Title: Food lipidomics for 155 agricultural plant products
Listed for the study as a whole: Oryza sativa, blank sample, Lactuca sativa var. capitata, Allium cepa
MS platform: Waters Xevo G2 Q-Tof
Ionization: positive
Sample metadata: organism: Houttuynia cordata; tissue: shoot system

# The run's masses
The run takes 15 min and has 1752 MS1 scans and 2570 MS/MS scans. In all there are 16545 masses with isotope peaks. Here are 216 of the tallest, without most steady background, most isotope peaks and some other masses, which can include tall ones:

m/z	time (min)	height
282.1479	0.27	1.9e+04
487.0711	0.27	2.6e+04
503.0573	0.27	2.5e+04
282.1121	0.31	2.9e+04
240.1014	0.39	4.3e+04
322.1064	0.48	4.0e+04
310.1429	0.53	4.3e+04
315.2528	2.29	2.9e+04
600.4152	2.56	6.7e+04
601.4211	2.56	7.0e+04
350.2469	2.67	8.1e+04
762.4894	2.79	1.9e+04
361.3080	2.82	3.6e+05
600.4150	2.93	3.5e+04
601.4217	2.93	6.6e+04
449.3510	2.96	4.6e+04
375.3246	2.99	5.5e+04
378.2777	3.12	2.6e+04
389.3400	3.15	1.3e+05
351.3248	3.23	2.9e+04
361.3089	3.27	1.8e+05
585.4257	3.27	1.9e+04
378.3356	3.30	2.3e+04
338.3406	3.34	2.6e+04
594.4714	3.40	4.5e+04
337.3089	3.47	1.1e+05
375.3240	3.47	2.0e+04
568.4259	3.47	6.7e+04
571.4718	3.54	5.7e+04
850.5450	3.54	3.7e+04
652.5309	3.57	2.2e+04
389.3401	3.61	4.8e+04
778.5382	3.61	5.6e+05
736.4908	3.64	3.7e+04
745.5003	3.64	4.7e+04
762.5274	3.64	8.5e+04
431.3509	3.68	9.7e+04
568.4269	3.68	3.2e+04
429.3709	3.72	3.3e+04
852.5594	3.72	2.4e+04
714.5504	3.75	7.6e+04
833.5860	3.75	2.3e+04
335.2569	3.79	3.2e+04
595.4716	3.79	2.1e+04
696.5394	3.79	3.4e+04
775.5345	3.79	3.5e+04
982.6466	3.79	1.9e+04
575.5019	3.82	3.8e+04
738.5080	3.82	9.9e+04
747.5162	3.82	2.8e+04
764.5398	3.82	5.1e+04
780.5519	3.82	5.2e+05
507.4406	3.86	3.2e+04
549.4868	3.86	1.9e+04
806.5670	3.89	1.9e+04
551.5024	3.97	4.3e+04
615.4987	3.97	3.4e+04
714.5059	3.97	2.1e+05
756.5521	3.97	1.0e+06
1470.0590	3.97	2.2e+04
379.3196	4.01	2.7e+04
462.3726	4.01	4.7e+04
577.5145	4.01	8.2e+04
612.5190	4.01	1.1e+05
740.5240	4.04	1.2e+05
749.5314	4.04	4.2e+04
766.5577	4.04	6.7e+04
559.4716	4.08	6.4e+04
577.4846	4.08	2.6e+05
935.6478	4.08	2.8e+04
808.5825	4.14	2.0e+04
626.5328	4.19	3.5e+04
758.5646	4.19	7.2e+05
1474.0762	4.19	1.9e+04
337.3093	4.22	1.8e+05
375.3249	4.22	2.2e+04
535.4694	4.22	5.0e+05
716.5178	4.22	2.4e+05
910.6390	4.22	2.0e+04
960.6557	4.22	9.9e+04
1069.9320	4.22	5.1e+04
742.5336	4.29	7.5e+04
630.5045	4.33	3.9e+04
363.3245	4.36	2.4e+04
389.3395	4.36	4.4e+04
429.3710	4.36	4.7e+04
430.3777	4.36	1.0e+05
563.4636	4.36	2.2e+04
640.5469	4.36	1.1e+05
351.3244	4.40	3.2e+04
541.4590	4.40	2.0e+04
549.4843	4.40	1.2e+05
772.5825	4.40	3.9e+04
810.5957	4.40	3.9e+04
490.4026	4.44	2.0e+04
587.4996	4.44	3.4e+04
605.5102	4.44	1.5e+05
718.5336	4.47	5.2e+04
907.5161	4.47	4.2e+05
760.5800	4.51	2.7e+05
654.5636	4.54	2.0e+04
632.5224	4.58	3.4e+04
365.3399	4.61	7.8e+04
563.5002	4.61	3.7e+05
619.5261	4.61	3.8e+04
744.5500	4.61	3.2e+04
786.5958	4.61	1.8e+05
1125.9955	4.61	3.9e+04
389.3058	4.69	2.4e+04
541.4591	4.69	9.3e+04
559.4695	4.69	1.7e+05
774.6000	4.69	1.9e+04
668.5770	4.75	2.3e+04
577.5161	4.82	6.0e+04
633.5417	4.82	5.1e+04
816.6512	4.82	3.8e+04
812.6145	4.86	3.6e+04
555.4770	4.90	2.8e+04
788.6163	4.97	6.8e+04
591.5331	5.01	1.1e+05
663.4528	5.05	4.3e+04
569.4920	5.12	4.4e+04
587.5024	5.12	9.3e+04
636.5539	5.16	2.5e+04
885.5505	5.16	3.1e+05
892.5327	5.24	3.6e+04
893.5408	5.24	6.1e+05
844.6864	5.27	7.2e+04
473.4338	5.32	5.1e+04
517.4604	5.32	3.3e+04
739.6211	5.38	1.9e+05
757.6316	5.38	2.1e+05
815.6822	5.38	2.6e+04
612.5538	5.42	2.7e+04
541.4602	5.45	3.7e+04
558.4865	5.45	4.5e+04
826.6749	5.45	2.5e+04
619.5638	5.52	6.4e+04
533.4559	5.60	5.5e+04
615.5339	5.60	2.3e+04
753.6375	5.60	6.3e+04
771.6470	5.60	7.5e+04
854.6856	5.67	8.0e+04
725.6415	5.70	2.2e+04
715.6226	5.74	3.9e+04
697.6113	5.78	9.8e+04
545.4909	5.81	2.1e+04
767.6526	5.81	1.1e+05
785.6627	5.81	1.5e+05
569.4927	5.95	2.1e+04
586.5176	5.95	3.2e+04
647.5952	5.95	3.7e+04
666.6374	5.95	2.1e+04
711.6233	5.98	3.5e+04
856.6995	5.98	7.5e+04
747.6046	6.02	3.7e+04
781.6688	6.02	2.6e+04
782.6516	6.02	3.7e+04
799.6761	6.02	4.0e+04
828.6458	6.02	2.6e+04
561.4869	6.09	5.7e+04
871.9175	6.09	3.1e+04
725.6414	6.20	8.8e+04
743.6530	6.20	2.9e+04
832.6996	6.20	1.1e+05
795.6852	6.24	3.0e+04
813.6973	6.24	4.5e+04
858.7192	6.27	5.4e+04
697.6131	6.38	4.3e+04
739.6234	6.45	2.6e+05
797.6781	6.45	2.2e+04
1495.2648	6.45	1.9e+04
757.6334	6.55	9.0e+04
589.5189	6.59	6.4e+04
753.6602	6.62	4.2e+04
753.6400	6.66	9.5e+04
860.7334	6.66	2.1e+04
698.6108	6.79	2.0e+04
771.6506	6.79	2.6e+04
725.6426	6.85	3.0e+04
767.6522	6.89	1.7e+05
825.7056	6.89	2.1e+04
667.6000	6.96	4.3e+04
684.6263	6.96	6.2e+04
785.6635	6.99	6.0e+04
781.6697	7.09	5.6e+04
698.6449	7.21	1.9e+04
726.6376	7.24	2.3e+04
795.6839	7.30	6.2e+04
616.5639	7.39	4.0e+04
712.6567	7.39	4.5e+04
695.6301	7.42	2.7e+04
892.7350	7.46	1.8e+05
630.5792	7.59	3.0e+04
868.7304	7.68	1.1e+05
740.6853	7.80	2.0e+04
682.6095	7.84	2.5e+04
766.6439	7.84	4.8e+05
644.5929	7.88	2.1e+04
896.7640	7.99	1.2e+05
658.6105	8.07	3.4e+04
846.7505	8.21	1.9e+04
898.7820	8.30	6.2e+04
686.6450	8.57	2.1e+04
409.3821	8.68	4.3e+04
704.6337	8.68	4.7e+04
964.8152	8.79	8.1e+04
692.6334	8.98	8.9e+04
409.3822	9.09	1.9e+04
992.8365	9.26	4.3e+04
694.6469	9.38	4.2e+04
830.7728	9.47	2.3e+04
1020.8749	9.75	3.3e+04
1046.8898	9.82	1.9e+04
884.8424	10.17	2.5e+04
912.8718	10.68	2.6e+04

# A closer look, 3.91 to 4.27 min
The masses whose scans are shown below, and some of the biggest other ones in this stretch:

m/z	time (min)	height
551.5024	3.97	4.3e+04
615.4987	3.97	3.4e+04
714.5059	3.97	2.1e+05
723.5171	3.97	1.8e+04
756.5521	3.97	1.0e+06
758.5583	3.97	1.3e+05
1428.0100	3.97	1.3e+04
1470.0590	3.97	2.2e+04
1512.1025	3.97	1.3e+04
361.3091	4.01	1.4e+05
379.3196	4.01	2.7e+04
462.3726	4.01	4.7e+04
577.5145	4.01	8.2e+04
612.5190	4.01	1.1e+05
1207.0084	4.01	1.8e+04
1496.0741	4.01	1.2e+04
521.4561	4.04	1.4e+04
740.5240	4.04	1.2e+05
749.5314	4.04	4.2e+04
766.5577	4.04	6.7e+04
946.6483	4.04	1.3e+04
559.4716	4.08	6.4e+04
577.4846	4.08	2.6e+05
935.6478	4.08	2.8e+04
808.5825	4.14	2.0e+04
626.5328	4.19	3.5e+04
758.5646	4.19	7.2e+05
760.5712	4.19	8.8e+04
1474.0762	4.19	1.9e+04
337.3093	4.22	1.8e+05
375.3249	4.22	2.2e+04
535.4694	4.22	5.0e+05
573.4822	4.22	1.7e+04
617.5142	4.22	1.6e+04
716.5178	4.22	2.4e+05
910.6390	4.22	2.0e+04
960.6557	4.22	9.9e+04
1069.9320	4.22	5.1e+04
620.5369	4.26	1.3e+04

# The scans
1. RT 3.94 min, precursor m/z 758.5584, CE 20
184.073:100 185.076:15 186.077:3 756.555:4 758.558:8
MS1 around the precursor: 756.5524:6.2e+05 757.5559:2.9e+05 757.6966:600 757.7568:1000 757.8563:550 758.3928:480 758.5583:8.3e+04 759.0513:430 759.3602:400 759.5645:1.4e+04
Likely the lipid PC 34:2 (C42H80NO8P, [M+H]+). This scan alone may not settle the call. Estimated probability 0.74.
Peaks:
- 184.073 C5H15NO4P+

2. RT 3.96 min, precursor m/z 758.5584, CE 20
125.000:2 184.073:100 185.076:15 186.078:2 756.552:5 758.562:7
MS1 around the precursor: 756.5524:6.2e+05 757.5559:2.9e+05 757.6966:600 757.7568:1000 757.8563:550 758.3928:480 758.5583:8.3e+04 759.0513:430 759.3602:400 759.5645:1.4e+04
Likely the lipid PC 34:2 (C42H80NO8P, [M+H]+). This scan alone may not settle the call. Estimated probability 0.79.
Peaks:
- 184.073 C5H15NO4P+
- 758.562 C42H81NO8P+ precursor

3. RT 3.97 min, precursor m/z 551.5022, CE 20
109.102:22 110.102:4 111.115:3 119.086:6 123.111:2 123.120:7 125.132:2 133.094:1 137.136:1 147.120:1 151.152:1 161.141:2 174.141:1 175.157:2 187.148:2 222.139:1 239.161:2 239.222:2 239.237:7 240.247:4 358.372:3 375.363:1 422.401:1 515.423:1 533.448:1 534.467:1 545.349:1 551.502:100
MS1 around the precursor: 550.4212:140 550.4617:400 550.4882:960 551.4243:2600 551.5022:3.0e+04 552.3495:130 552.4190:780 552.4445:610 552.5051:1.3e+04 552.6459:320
The ion is C35H67O4+. This scan alone may not settle the call. Estimated probability 0.96.
Peaks:
- 109.102 C8H13+
- 111.115 C8H15+
- 119.086 C9H11+
- 125.132 C9H17+
- 187.148 C14H19+
- 239.161 C14H23O3+
- 239.237 C16H31O+
- 375.363 C26H47O+ (C9H20O3 lost)
- 551.502 C35H67O4+ precursor

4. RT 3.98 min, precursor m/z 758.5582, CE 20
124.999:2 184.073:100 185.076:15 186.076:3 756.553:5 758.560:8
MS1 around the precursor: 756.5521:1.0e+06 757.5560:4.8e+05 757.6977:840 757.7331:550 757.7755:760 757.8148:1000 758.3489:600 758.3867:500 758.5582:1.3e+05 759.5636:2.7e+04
Likely the lipid PC 34:2 (C42H80NO8P, [M+H]+). This scan alone may not settle the call. Estimated probability 0.75.
Peaks:
- 184.073 C5H15NO4P+

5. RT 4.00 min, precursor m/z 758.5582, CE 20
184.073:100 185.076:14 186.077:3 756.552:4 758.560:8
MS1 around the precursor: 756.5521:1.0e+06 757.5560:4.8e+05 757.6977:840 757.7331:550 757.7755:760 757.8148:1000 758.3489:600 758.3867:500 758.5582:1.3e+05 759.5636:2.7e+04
Likely the lipid PC 34:2 (C42H80NO8P, [M+H]+). This scan alone may not settle the call. Estimated probability 0.71.
Peaks:
- 184.073 C5H15NO4P+

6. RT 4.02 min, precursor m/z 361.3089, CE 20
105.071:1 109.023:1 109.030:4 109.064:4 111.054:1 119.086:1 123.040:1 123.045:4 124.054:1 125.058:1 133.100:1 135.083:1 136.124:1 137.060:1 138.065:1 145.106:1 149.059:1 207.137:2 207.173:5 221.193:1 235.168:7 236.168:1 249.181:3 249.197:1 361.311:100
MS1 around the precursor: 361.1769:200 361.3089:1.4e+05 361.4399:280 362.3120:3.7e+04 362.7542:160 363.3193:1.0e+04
Formula candidates: C24H41O2+, score 0.69. Assuming C24H41O2+: assigned ions: 235.168 C15H23O2+, 221.193 C15H25O+, 207.173 C14H23O+, 207.137 C13H19O2+, 149.059 C9H9O2+, 137.060 C8H9O2+, 133.100 C10H13+, 123.045 C7H7O2+, 119.086 C9H11+, 109.064 C7H9O+, 105.071 C8H9+.

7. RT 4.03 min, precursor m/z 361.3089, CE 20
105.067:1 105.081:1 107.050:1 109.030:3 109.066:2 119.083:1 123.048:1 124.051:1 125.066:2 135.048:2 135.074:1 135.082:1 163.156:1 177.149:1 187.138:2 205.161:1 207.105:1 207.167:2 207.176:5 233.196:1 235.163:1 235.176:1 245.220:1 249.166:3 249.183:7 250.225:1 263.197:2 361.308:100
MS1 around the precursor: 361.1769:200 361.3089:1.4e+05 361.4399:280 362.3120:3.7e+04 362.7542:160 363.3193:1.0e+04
Formula candidates: C24H41O2+, score 0.35.

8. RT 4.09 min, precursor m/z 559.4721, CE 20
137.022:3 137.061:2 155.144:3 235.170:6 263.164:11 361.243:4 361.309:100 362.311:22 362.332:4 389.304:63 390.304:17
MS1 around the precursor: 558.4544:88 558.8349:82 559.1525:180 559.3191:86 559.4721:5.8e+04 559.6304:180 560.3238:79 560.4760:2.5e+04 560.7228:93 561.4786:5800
Tentative composition C34H64NaO4+. This ion alone may not settle the call. Estimated probability 0.73.
Peaks:
- 389.304 C23H42NaO3+ (C11H22O lost)

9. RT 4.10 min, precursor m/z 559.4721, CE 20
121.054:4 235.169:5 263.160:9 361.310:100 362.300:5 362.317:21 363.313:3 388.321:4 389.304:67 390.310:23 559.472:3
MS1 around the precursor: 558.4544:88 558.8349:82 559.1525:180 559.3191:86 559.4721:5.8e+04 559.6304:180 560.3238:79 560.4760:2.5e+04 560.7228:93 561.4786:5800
Tentative composition C34H64NaO4+. This ion alone may not settle the call. Estimated probability 0.69.
Peaks:
- 263.160 C14H24NaO3+
- 389.304 C23H42NaO3+ (C11H22O lost)
- 559.472 C34H64NaO4+ precursor

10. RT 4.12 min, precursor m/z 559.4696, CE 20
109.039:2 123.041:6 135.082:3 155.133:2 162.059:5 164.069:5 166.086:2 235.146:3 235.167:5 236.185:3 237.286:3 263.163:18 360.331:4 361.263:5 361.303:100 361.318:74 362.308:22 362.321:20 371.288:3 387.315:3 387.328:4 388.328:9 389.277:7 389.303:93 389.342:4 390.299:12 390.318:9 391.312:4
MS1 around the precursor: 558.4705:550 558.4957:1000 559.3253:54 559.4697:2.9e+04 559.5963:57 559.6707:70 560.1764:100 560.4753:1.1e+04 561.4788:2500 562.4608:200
The ion is C34H64NaO4+. This ion alone may not settle the call. Much of the strong signal is not assigned to this ion.

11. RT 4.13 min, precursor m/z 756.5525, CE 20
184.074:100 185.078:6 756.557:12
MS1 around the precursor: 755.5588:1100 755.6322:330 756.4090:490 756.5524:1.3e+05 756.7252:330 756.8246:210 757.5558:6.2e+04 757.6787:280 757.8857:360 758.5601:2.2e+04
Likely formula C42H78NO8P ([M+H]+, ion C42H79NO8P+). Estimated probability 0.81.

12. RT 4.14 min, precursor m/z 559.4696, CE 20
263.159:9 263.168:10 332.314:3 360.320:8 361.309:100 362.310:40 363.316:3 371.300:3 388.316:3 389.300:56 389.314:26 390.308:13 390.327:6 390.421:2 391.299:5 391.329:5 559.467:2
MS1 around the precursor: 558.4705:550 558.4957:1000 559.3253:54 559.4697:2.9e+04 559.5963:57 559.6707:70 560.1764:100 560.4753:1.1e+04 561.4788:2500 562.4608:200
Tentative composition C34H64NaO4+. This ion alone may not settle the call. Estimated probability 0.78.
Peaks:
- 389.300 C23H42NaO3+ (C11H22O lost)
- 559.467 C34H64NaO4+ precursor

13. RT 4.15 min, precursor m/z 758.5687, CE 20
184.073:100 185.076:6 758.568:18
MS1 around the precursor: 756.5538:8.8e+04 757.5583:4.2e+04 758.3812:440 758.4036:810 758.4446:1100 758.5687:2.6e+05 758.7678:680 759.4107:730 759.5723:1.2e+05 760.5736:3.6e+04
A weak lead: PC 34:2, C42H80NO8P, [M+H]+. Estimated probability 0.54.
Peaks:
- 184.073 C5H15NO4P+
- 758.568 C42H81NO8P+ precursor

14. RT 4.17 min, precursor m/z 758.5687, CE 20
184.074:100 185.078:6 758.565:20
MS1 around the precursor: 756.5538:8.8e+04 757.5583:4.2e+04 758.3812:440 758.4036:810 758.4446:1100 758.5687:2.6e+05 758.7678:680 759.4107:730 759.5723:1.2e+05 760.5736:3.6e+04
A weak lead: PC 34:2, C42H80NO8P, [M+H]+. Estimated probability 0.54.

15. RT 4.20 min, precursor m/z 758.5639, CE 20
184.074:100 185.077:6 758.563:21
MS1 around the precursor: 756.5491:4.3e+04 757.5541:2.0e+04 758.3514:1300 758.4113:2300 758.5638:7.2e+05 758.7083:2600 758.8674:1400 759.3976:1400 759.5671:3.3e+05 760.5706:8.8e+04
Likely formula C42H80NO8P ([M+H]+, ion C42H81NO8P+). Estimated probability 0.87. Likely class: Glycerophospholipids. This scan alone may not settle the call.

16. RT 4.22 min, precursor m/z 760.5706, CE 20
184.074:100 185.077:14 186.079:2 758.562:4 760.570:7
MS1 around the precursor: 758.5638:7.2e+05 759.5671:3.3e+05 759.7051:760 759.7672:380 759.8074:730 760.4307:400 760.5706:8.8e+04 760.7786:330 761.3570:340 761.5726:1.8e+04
Likely the lipid PC 34:2 (C42H80NO8P, [M+H]+). The selected precursor is its M+2 isotope peak. Estimated probability 0.86.

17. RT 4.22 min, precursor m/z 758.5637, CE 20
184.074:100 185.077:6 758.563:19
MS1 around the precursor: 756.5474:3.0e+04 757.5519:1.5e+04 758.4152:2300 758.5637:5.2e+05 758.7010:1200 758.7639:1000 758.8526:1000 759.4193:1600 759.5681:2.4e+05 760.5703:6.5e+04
Likely formula C42H80NO8P ([M+H]+, ion C42H81NO8P+). Estimated probability 0.86. Likely class: Glycerophospholipids. This scan alone may not settle the call.

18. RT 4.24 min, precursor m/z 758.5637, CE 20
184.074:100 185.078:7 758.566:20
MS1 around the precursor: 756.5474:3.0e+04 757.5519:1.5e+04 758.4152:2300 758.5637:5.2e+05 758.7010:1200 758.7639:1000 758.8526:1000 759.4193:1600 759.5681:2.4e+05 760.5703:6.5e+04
Likely formula C42H80NO8P ([M+H]+, ion C42H81NO8P+). This scan alone may not settle the call. Estimated probability 0.87.

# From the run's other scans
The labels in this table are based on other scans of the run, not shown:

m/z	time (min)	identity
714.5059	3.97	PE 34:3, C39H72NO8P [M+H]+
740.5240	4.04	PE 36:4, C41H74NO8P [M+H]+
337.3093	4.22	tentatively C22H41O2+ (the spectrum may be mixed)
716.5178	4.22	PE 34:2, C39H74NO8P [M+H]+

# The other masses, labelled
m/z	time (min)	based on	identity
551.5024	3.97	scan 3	probably C35H67O4+
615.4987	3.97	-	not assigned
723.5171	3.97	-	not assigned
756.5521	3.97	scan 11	probably C42H78NO8P [M+H]+
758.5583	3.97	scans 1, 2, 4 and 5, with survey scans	probably an isotope peak of 756.5521, and not the ion that its scan alone suggests
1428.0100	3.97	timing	probably [2M+H]+ of the molecule that gives 714.5059 (PE 34:3)
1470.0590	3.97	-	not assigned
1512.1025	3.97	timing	probably [2M+H]+ of the molecule that gives 756.5521 (C42H78NO8P)
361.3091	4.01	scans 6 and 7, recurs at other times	not assigned (perhaps background, or a peak's tail)
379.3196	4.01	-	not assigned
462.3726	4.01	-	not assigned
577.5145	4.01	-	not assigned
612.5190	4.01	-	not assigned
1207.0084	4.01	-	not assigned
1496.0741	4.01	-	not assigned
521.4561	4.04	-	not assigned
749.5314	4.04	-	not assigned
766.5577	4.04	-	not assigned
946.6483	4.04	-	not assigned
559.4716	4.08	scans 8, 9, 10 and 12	tentatively C34H64NaO4+
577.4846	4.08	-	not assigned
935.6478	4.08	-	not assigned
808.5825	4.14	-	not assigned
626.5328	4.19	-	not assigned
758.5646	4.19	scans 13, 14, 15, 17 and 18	tentatively PC 34:2, C42H80NO8P [M+H]+
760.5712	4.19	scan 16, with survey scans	probably an isotope peak of 758.5646
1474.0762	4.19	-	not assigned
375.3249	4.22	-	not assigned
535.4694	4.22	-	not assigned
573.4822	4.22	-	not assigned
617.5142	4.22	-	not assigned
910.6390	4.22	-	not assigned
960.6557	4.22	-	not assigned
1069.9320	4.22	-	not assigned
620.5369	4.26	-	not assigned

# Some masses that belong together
- At 3.97 min, 2 masses probably come from one molecule, PE 34:3 (C39H72NO8P): 714.5059 [M+H]+ and 1428.0100 [2M+H]+.
- At 3.97 min, 2 masses probably come from one molecule, C42H78NO8P: 756.5521 [M+H]+ and 1512.1025 [2M+H]+.